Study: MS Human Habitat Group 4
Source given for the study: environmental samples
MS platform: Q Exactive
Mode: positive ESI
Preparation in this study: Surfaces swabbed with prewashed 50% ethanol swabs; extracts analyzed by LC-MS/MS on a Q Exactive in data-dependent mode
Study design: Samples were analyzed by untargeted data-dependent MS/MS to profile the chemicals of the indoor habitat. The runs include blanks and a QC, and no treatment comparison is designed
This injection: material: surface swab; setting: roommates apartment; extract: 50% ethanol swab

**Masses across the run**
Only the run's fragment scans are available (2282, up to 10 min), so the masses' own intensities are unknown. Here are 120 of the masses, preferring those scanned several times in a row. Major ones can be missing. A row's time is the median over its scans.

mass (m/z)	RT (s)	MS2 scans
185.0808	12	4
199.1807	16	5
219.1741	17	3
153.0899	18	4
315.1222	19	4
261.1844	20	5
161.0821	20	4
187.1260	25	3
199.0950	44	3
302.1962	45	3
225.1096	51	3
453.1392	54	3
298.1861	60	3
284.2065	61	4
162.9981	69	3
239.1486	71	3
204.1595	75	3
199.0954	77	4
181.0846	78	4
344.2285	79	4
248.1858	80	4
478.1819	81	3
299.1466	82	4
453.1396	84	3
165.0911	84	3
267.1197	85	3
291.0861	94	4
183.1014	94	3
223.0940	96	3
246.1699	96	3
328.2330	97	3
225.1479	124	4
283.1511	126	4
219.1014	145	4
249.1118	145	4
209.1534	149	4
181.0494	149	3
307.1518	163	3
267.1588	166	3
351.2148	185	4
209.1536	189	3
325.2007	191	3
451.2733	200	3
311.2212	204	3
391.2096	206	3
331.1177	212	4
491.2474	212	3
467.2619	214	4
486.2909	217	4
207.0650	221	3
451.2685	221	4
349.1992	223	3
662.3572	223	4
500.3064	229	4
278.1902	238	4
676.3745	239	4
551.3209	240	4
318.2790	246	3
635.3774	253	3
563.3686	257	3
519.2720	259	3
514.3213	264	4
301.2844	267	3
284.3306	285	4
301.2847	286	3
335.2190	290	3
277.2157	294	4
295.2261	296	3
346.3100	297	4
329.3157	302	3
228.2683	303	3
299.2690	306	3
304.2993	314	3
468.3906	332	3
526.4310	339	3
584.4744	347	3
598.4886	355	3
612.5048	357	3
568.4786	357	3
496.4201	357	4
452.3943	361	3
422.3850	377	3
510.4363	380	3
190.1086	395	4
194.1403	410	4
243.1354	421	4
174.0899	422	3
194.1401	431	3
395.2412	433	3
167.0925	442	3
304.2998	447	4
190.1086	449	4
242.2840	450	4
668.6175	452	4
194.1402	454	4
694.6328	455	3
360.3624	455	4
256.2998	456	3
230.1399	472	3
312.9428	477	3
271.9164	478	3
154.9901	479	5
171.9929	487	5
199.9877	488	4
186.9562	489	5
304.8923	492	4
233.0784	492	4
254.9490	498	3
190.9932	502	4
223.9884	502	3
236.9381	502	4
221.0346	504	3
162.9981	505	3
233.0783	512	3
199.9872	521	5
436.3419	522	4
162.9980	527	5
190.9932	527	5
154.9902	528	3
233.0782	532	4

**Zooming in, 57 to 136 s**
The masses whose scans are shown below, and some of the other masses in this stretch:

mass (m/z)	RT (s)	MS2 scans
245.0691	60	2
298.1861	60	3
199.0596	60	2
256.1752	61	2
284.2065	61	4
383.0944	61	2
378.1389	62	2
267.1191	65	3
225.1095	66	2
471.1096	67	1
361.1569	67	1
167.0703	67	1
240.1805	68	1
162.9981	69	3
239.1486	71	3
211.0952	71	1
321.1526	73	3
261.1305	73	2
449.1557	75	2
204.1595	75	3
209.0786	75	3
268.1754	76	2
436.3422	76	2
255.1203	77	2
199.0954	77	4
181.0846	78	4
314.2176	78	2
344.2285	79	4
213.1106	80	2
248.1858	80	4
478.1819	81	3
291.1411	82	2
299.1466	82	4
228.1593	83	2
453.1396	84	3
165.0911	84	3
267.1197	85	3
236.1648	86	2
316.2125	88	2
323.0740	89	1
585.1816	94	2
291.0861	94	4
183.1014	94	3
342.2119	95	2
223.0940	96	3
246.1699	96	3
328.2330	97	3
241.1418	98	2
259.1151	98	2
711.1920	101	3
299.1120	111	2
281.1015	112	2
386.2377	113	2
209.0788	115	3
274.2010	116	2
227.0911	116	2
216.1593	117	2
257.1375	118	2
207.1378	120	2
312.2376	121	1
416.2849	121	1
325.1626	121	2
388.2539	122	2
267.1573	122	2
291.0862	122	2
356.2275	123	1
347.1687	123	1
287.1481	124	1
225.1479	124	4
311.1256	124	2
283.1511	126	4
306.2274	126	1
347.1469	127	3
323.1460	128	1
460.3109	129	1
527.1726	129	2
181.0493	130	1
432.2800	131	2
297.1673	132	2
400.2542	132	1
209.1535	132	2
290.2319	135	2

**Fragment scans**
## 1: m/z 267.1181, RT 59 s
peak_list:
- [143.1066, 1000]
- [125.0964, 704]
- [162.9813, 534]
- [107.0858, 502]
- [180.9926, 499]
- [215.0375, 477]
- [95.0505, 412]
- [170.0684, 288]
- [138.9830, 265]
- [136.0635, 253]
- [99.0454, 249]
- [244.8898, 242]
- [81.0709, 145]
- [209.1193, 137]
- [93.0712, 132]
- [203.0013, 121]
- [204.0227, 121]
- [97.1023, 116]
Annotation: Fragments with one fitting formula: 125.0964 C8H13O+, 107.0858 C8H11+.

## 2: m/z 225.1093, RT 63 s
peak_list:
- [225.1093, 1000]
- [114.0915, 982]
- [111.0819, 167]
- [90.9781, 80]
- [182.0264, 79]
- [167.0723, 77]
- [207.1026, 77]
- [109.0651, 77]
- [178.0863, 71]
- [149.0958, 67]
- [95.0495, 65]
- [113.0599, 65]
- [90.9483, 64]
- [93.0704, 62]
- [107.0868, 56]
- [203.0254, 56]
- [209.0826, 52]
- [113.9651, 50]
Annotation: Ion formula probably C10H18NaO4+. A better scan would help confirm this.

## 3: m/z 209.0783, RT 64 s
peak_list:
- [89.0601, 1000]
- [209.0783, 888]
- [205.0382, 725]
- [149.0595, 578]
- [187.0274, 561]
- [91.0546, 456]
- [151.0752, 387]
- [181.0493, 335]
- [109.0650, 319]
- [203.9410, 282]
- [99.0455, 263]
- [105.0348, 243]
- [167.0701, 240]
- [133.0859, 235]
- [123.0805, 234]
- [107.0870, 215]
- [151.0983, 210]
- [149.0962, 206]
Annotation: Ion formula probably C9H14NaO4+.

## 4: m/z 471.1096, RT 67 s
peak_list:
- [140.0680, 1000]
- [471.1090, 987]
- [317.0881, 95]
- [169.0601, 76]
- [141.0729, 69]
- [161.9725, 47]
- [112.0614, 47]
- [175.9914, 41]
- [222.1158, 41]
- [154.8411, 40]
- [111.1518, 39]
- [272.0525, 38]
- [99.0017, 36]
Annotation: Ion formula probably C18H24NaO13+. This ion alone may not settle the call. Some main peaks are unassigned, so the spectrum may be mixed.

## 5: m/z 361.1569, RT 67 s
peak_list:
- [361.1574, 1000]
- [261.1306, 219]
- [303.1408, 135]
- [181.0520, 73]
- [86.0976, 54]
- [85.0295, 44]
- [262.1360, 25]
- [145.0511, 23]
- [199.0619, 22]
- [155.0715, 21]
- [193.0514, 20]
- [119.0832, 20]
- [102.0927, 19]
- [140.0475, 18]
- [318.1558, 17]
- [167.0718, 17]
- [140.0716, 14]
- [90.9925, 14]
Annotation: Fragments with one fitting formula: 145.0511 C7H5N4+.

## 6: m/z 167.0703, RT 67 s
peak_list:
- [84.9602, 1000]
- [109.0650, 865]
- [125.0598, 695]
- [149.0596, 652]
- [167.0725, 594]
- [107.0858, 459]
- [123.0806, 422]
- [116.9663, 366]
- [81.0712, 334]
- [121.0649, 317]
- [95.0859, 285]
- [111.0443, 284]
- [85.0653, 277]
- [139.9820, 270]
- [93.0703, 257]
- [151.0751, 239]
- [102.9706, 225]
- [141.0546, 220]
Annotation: Precursor loses H2O to 149.0596, C2H2O to 125.0598, CO2 to 123.0806, C3H2O3 to 81.0712. Fragments with one fitting formula: 141.0546 C7H9O3+, 125.0598 C7H9O2+, 123.0806 C8H11O+, 121.0649 C8H9O+, 111.0443 C6H7O2+, 109.0650 C7H9O+, 107.0858 C8H11+, 95.0859 C7H11+, 93.0703 C7H9+, 85.0653 C5H9O+.

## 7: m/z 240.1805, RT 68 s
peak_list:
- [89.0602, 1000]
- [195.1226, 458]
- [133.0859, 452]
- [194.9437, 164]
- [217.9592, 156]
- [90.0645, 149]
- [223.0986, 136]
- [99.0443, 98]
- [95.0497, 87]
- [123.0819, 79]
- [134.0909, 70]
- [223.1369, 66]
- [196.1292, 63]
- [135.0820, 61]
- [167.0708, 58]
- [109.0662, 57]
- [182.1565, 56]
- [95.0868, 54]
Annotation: Tentatively 3,6,9,12-Tetraoxatetradecan-1-ol, CCOCCOCCOCCOCCO or a related isomer (C10H22O5, [M+NH4]+).
Possible structures for C10H22O5 [M+NH4]+ (probability):
- 3,6,9,12-Tetraoxatetradecan-1-ol, CCOCCOCCOCCOCCO (0.39)
- other (0.61)
Peaks:
- 195.1226 C8H19O5+ loss of C2H7N
- 99.0443 C5H7O2+
- 95.0497 C6H7O+
- 89.0602 C4H9O2+

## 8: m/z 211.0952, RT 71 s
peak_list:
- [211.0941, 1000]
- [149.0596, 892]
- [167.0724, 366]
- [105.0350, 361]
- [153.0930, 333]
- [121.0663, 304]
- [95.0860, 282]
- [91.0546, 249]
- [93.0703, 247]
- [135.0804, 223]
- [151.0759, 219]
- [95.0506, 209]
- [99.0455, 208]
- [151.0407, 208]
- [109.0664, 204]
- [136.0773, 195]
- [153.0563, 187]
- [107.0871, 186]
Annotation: Fragments with one fitting formula: 151.0759 C9H11O2+, 135.0804 C9H11O+, 95.0860 C7H11+, 93.0703 C7H9+, 91.0546 C7H7+.

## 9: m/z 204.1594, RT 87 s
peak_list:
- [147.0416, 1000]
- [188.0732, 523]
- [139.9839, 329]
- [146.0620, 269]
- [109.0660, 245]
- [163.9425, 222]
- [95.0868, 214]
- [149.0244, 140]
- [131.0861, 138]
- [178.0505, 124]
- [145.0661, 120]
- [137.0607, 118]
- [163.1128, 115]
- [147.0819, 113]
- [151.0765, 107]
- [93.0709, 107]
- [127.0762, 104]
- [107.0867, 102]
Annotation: Ion formula probably C10H22NO3+. Some main peaks are unassigned, so the spectrum may be mixed.

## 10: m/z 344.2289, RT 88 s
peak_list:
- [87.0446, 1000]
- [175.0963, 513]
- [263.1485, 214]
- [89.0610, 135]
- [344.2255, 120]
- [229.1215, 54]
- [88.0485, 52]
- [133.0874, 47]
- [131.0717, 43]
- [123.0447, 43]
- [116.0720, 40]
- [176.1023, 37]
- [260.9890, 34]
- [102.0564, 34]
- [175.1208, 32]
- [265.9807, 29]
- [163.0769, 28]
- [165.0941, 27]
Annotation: Likely heptaethylene glycol, OCCOCCOCCOCCOCCOCCOCCO (C14H30O8, [M+NH4]+).
Possible structures for C14H30O8 [M+NH4]+ (probability):
- heptaethylene glycol, OCCOCCOCCOCCOCCOCCOCCO (0.82)
- other (0.18)
Peaks:
- 344.2255 C14H34NO8+ precursor
- 263.1485 C12H23O6+
- 175.0963 C8H15O4+
- 123.0447 C7H7O2+
- 87.0446 C4H7O2+

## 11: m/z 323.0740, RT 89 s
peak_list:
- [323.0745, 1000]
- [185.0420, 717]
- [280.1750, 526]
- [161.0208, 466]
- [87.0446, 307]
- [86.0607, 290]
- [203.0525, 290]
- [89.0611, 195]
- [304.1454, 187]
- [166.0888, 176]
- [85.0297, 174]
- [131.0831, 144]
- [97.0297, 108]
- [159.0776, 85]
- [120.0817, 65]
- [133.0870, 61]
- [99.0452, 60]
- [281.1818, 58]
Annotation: Ion C13H16NaO8+, likely [M+Na]+ of C13H16O8; structure open. A better scan would help confirm this.
Peaks:
- 323.0745 C13H16NaO8+ precursor
- 203.0525 C6H12NaO6+ loss of C7H4O2
- 185.0420 C6H10NaO5+ loss of C7H6O3
- 161.0208 C7H6NaO3+ loss of C6H10O5
- 159.0776 C9H12NaO+ loss of C4H4O7
- 87.0446 C4H7O2+

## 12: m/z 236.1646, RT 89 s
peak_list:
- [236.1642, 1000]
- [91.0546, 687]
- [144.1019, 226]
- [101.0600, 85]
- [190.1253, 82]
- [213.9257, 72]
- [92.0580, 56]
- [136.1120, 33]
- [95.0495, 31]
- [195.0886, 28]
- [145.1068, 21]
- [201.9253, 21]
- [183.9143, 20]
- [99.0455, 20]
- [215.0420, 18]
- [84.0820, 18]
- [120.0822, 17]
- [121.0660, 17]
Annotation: Ion formula C14H22NO2+; adduct and structure open. A better scan would help confirm this.
Peaks:
- 236.1642 C14H22NO2+ precursor
- 144.1019 C7H14NO2+ loss of C7H8
- 136.1120 C9H14N+ loss of C5H8O2
- 101.0600 C5H9O2+ loss of C9H13N
- 95.0495 C6H7O+ loss of C8H15NO
- 91.0546 C7H7+ loss of C7H15NO2

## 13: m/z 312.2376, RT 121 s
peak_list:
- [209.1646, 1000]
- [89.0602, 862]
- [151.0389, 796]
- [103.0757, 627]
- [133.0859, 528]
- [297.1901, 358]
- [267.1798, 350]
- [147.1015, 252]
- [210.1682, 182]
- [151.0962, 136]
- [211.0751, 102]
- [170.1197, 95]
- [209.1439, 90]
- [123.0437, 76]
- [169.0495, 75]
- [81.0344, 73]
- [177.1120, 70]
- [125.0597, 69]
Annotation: Ion C14H34NO6+, likely [M+NH4]+ of C14H30O6; structure open.
Peaks:
- 267.1798 C12H27O6+ loss of C2H7N
- 151.0962 C6H15O4+ loss of C8H19NO2
- 147.1015 C7H15O3+
- 133.0859 C6H13O3+
- 125.0597 C7H9O2+
- 123.0437 C7H7O2+
- 103.0757 C5H11O2+
- 89.0602 C4H9O2+
- 81.0344 C5H5O+

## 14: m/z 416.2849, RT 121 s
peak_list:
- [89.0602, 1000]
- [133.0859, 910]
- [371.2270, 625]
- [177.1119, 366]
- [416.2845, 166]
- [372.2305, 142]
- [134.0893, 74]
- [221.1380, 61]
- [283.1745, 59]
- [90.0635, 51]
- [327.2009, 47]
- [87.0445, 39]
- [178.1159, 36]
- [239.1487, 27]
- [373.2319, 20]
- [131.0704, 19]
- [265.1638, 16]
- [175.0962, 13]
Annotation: Ion C18H42NO9+, likely [M+NH4]+ of C18H38O9; structure open.
Possible structures for C18H38O9 [M+NH4]+ (probability):
- 3,6,9,12,15,18,21,24-octaoxahexacosan-1-ol, CCOCCOCCOCCOCCOCCOCCOCCOCCO (0.41)
- other (0.59)
Peaks:
- 416.2845 C18H42NO9+ precursor
- 371.2270 C16H35O9+ loss of C2H7N
- 327.2009 C14H31O8+ loss of C4H11NO
- 283.1745 C12H27O7+ loss of C6H15NO2
- 221.1380 C10H21O5+
- 177.1119 C8H17O4+
- 133.0859 C6H13O3+
- 89.0602 C4H9O2+

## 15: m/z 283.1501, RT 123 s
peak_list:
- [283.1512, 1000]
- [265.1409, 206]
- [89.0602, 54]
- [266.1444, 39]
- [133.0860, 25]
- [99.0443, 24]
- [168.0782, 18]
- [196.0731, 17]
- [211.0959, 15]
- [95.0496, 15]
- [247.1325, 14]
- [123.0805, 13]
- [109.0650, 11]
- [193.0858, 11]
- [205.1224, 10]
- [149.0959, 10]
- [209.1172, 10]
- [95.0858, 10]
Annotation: Ion C13H24NaO5+, likely [M+Na]+ of C13H24O5; structure open.
Peaks:
- 283.1512 C13H24NaO5+ precursor
- 265.1409 C13H22NaO4+ loss of H2O
- 209.1172 C12H17O3+
- 205.1224 C13H17O2+
- 149.0959 C10H13O+
- 133.0860 C6H13O3+ loss of C7H11NaO2
- 123.0805 C8H11O+
- 109.0650 C7H9O+
- 99.0443 C5H7O2+ loss of C8H17NaO3
- 95.0858 C7H11+ loss of C6H13NaO5
- 95.0496 C6H7O+
- 89.0602 C4H9O2+ loss of C9H15NaO3

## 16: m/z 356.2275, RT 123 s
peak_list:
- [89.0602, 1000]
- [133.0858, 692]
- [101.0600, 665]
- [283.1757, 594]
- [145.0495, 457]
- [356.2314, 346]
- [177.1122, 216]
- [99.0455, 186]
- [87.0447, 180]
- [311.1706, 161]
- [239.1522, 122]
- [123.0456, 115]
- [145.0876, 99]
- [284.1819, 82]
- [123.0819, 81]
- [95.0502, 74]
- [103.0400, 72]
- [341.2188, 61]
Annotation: Ion C15H34NO8+, likely [M+NH4]+ of C15H30O8; structure open.
Peaks:
- 356.2314 C15H34NO8+ precursor
- 311.1706 C13H27O8+ loss of C2H7N
- 283.1757 C12H27O7+ loss of C3H7NO
- 239.1522 C13H21NO3+•
- 177.1122 C8H17O4+ loss of C7H17NO4
- 145.0495 C6H9O4+
- 133.0858 C6H13O3+
- 101.0600 C5H9O2+
- 89.0602 C4H9O2+
- 87.0447 C4H7O2+

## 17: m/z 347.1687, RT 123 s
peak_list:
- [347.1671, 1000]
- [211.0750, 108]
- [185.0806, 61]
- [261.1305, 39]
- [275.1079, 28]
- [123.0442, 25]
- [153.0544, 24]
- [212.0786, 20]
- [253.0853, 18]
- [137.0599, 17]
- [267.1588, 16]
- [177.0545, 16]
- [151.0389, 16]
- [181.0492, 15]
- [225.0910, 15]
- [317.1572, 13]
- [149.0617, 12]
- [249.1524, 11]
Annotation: Ion formula probably C14H28NaO8+. This ion alone may not settle the call.

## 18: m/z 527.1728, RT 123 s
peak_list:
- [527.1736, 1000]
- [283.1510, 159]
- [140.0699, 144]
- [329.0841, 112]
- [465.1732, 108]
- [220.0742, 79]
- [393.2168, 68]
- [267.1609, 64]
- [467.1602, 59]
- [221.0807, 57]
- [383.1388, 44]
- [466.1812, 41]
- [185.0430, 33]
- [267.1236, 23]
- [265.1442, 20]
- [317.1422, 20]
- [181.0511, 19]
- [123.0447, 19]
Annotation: Ion C22H32NaO13+, likely [M+Na]+ of C22H32O13; structure open. Likely class: Saccharolipids.
Possible structures for C22H32O13 [M+Na]+ (probability):
- COc1cc(CC(O)CO)ccc1OC1OC(COC(=O)CC(C)(O)CC(=O)O)C(O)C(O)C1O (in silico) (0.16)
- other (0.84)
Peaks:
- 527.1736 C22H32NaO13+ precursor
- 466.1812 C21H31NaO10+•
- 465.1732 C21H30NaO10+ loss of CH2O3
- 329.0841 C12H18NaO9+ loss of C10H14O4
- 283.1510 C13H24NaO5+
- 267.1236 C14H19O5+
- 265.1442 C15H21O4+
- 221.0807 C12H13O4+
- 185.0430 C6H10NaO5+
- 123.0447 C7H7O2+

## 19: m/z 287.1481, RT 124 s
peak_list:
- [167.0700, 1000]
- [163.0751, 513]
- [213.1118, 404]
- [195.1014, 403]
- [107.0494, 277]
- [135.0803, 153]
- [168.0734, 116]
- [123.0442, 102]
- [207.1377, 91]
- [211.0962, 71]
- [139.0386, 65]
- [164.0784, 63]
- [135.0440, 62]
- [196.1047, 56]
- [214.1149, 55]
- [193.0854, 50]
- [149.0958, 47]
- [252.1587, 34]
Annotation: Ion C14H23O6+, likely [M+H]+ of C14H22O6; structure open.
Possible structures for C14H22O6 [M+H]+ (probability):
- COc1cc(CCCO)cc(OC)c1OC(CO)CO (0.14)
- other (0.86)
Peaks:
- 213.1118 C11H17O4+ loss of C3H6O2
- 211.0962 C11H15O4+ loss of C3H8O2
- 207.1377 C13H19O2+ loss of CH4O4
- 195.1014 C11H15O3+ loss of C3H8O3
- 193.0854 C11H13O3+
- 167.0700 C9H11O3+ loss of C5H12O3
- 149.0958 C10H13O+ loss of C4H10O5
- 139.0386 C7H7O3+ loss of C7H16O3
- 135.0803 C9H11O+ loss of C5H12O5
- 135.0440 C8H7O2+
- 123.0442 C7H7O2+ loss of C7H16O4
- 107.0494 C7H7O+ loss of C7H16O5

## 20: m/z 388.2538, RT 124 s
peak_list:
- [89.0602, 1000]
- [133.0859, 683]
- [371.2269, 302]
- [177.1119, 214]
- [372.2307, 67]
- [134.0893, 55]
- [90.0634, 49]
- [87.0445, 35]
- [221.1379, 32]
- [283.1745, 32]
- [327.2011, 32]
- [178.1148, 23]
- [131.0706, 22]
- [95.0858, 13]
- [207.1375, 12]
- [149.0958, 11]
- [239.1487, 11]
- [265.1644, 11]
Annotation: Best structure, with high confidence: Octaethylene glycol, OCCOCCOCCOCCOCCOCCOCCOCCO (C16H34O9, [M+NH4]+).
Possible structures for C16H34O9 [M+NH4]+ (probability):
- Octaethylene glycol, OCCOCCOCCOCCOCCOCCOCCOCCO (0.90)
- other (0.10)
Peaks:
- 371.2269 C16H35O9+ loss of NH3
- 177.1119 C8H17O4+
- 133.0859 C6H13O3+
- 89.0602 C4H9O2+

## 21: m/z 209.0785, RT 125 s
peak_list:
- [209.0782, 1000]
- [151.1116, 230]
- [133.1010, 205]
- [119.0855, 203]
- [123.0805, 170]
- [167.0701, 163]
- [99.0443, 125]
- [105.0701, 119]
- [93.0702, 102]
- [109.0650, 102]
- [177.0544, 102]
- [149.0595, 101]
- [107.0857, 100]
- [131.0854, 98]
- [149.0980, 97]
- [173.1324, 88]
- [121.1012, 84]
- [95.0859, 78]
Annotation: Fragments with one fitting formula: 123.0805 C8H11O+, 109.0650 C7H9O+, 107.0857 C8H11+, 99.0443 C5H7O2+, 95.0859 C7H11+, 93.0702 C7H9+.

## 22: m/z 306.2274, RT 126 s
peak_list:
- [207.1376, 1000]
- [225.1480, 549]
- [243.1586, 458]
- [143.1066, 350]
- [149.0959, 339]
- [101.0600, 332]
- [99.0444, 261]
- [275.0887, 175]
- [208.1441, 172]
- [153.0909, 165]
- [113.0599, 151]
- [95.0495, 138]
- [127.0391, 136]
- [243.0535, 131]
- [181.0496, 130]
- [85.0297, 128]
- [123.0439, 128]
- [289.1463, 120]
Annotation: Ion C15H32NO5+, likely [M+NH4]+ of C15H28O5; structure open. A better scan would help confirm this.
Peaks:
- 243.1586 C13H23O4+
- 225.1480 C13H21O3+
- 207.1376 C13H19O2+
- 153.0909 C9H13O2+
- 149.0959 C10H13O+
- 143.1066 C8H15O2+ loss of C7H17NO3
- 127.0391 C6H7O3+
- 123.0439 C7H7O2+
- 113.0599 C6H9O2+
- 101.0600 C5H9O2+
- 99.0444 C5H7O2+
- 95.0495 C6H7O+

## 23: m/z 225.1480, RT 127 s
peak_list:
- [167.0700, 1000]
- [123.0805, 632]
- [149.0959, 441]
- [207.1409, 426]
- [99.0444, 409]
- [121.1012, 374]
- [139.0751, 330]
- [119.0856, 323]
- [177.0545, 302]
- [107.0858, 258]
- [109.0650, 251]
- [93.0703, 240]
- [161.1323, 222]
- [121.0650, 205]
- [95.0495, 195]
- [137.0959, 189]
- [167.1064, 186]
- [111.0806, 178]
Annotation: Ion formula C13H21O3+; adduct and structure open.
Peaks:
- 167.1064 C10H15O2+ loss of C3H6O
- 167.0700 C9H11O3+ loss of C4H10
- 161.1323 C12H17+ loss of CH2O2 + H2O
- 149.0959 C10H13O+ loss of C3H8O2
- 139.0751 C8H11O2+ loss of C5H10O
- 137.0959 C9H13O+ loss of C4H8O2
- 123.0805 C8H11O+ loss of C5H10O2
- 121.1012 C9H13+ loss of C4H8O3
- 121.0650 C8H9O+ loss of C5H12O2
- 119.0856 C9H11+ loss of C4H10O3
- 111.0806 C7H11O+ loss of C6H10O2
- 109.0650 C7H9O+ loss of C6H12O2
- 107.0858 C8H11+ loss of C5H10O3
- 99.0444 C5H7O2+ loss of C8H14O
- 95.0495 C6H7O+ loss of C7H14O2
- 93.0703 C7H9+ loss of C6H12O3

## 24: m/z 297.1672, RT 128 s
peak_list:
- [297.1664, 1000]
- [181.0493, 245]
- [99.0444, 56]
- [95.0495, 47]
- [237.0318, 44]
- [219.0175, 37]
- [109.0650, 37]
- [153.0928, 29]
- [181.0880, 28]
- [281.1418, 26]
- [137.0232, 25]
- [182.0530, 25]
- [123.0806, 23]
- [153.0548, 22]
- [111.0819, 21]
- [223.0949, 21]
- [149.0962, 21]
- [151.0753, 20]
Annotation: Fragments with one fitting formula: 99.0444 C5H7O2+, 95.0495 C6H7O+.

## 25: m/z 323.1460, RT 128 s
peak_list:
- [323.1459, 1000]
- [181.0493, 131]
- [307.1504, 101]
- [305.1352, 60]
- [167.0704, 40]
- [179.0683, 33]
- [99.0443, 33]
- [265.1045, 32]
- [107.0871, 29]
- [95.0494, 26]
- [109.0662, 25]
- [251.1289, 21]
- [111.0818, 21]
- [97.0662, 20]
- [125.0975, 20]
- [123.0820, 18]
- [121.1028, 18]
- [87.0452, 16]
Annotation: Ion formula probably C15H24NaO6+. A better scan would help confirm this.

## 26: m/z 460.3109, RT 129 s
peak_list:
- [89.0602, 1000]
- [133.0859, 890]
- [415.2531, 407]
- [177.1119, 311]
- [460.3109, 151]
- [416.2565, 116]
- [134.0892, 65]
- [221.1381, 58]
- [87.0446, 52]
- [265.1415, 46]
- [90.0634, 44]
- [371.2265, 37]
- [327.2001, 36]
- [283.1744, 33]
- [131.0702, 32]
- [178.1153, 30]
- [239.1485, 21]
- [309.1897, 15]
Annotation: [M+NH4]+ of C20H42O10; best candidate, uncertain: PEG-10EO, CCOCCOCCOCCOCCOCCOCCOCCOCCOCCO. Likely class: Organooxygen compounds.
Possible structures for C20H42O10 [M+NH4]+ (probability):
- PEG-10EO, CCOCCOCCOCCOCCOCCOCCOCCOCCOCCO (0.55)
- other (0.45)
Peaks:
- 460.3109 C20H46NO10+ precursor
- 415.2531 C18H39O10+ loss of C2H7N
- 221.1381 C10H21O5+
- 177.1119 C8H17O4+
- 133.0859 C6H13O3+
- 89.0602 C4H9O2+
- 87.0446 C4H7O2+

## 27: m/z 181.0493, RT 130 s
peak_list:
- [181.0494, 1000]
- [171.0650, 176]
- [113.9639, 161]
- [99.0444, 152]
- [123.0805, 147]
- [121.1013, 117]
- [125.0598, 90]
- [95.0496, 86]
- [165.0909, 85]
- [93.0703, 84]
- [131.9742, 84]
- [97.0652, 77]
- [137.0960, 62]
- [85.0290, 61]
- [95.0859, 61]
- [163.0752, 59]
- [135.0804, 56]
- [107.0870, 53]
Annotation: Ion formula C9H9O4+; adduct and structure open.

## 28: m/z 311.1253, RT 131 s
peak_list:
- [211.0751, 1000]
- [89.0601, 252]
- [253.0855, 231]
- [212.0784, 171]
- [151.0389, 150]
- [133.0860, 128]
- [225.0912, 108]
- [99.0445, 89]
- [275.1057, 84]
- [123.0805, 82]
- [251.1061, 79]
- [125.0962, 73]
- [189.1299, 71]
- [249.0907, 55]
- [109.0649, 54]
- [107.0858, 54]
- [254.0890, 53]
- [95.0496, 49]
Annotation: Tentative formulas, best first: C17H20NaO4+, score 0.09. Fragments with one fitting formula: 133.0860 C6H13O3+, 125.0962 C8H13O+, 123.0805 C8H11O+, 109.0649 C7H9O+, 107.0858 C8H11+, 99.0445 C5H7O2+, 89.0601 C4H9O2+.

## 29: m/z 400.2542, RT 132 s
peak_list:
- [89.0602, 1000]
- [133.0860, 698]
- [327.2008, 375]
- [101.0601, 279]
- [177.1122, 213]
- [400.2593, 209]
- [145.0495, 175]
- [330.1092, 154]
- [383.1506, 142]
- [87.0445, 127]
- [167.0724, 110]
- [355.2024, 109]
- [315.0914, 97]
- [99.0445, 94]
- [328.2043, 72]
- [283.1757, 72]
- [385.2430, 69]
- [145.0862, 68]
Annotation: Ion C17H38NO9+, likely [M+NH4]+ of C17H34O9; structure open.
Possible structures for C17H34O9 [M+NH4]+ (probability):
- CCOC(=O)CCOCCOCCOCCOCCOCCOCCO (0.24)
- OCCOCCOCCOCCOCCOCCOCCOCC1CO1 (0.11)
- other (0.65)
Peaks:
- 327.2008 C14H31O8+ loss of C3H7NO
- 283.1757 C12H27O7+ loss of C5H11NO2
- 177.1122 C8H17O4+
- 167.0724 C12H9N+•
- 145.0862 C7H13O3+
- 145.0495 C6H9O4+
- 133.0860 C6H13O3+
- 101.0601 C5H9O2+
- 99.0445 C5H7O2+
- 89.0602 C4H9O2+
- 87.0445 C4H7O2+

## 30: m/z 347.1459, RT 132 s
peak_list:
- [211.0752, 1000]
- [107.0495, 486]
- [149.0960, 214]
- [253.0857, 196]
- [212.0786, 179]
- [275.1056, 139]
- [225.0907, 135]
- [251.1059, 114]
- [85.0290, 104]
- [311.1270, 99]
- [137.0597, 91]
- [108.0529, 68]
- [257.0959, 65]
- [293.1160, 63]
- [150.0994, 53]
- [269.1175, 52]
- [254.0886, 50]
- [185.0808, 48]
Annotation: Tentative formulas, best first: C17H24NaO6+, score 0.08. Fragments with one fitting formula: 149.0960 C10H13O+, 107.0495 C7H7O+, 85.0290 C4H5O2+.

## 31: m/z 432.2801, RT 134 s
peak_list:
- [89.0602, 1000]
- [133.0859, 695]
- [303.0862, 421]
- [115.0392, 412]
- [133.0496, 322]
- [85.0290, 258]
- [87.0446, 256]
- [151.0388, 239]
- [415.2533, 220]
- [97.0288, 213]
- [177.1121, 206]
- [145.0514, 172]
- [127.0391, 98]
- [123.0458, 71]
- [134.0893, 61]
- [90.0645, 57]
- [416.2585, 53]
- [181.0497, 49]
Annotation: Likely Nonaethylene glycol, OCCOCCOCCOCCOCCOCCOCCOCCOCCO (C18H38O10, [M+NH4]+).
Possible structures for C18H38O10 [M+NH4]+ (probability):
- Nonaethylene glycol, OCCOCCOCCOCCOCCOCCOCCOCCOCCO (0.74)
- other (0.26)
Peaks:
- 415.2533 C18H39O10+ loss of NH3
- 181.0497 C9H9O4+
- 177.1121 C8H17O4+
- 151.0388 C8H7O3+
- 133.0859 C6H13O3+
- 133.0496 C5H9O4+
- 127.0391 C6H7O3+
- 115.0392 C5H7O3+
- 97.0288 C5H5O2+
- 89.0602 C4H9O2+
- 87.0446 C4H7O2+
- 85.0290 C4H5O2+

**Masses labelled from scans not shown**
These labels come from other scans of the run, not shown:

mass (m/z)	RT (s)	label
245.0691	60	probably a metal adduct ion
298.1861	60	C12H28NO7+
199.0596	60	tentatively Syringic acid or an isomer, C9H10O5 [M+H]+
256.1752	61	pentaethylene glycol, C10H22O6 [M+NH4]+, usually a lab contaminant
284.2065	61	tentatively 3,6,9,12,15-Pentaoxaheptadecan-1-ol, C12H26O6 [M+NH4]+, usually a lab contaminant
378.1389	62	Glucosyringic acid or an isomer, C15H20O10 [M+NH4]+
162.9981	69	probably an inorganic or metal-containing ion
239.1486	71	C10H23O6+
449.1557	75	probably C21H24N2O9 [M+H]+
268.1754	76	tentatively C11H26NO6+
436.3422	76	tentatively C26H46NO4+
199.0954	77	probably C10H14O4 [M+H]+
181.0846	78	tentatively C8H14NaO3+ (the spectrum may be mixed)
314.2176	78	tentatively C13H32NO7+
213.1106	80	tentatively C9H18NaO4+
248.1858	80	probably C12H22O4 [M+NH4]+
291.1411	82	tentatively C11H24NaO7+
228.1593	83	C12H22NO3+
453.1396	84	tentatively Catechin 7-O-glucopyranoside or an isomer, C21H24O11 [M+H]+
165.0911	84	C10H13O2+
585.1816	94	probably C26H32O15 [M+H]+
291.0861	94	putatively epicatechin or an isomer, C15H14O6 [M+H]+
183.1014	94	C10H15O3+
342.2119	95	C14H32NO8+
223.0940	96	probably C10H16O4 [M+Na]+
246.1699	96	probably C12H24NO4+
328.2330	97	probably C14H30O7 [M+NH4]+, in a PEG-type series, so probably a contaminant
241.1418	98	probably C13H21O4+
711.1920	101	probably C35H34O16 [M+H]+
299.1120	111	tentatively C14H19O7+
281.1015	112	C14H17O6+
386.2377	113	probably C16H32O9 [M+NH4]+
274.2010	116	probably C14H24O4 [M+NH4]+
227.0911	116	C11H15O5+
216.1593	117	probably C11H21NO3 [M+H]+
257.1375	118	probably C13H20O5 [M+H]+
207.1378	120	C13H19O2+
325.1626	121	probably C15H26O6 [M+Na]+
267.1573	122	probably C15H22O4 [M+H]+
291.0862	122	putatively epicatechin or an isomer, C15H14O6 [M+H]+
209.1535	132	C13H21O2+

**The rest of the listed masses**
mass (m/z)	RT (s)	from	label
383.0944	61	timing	probably [M+Na]+ of the molecule that gives 378.1389 (Glucosyringic acid or an isomer)
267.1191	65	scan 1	no label
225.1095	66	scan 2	tentatively C10H18NaO4+
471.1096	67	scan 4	tentatively C18H24NaO13+ (the spectrum may be mixed)
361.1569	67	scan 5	no label
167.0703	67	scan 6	no label
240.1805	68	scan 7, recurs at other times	tentatively 3,6,9,12-Tetraoxatetradecan-1-ol or an isomer, C10H22O5 [M+NH4]+, usually a lab contaminant (perhaps background, or a peak's tail)
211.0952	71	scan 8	no label
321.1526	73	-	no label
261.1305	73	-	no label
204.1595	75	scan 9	tentatively C10H22NO3+ (the spectrum may be mixed)
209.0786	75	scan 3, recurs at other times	tentatively C9H14NaO4+ (perhaps background, or a peak's tail)
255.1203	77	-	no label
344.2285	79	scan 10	likely heptaethylene glycol, C14H30O8 [M+NH4]+, usually a lab contaminant
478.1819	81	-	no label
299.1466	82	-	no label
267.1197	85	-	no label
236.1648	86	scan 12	probably C14H22NO2+
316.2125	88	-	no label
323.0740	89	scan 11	probably C13H16O8 [M+Na]+
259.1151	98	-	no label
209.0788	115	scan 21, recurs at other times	no label (perhaps background, or a peak's tail)
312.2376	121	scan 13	probably C14H30O6 [M+NH4]+
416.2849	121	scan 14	probably C18H38O9 [M+NH4]+, in a PEG-type series, so probably a contaminant
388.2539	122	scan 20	Octaethylene glycol, C16H34O9 [M+NH4]+, usually a lab contaminant
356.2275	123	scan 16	probably C15H30O8 [M+NH4]+
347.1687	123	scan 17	tentatively C14H28NaO8+
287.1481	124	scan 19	probably C14H22O6 [M+H]+
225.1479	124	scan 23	C13H21O3+
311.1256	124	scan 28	no label
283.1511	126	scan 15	probably C13H24O5 [M+Na]+
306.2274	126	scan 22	probably C15H28O5 [M+NH4]+
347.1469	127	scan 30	no label
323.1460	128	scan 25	tentatively C15H24NaO6+
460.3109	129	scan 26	tentatively PEG-10EO, C20H42O10 [M+NH4]+, usually a lab contaminant
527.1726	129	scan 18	probably C22H32O13 [M+Na]+
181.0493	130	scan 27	probably C9H9O4+
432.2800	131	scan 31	likely Nonaethylene glycol, C18H38O10 [M+NH4]+, usually a lab contaminant
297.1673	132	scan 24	no label
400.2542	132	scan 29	probably C17H34O9 [M+NH4]+
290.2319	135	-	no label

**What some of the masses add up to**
- At 62 s, 2 masses probably come from one molecule, Glucosyringic acid or an isomer (C15H20O10): 378.1389 [M+NH4]+ and 383.0944 [M+Na]+.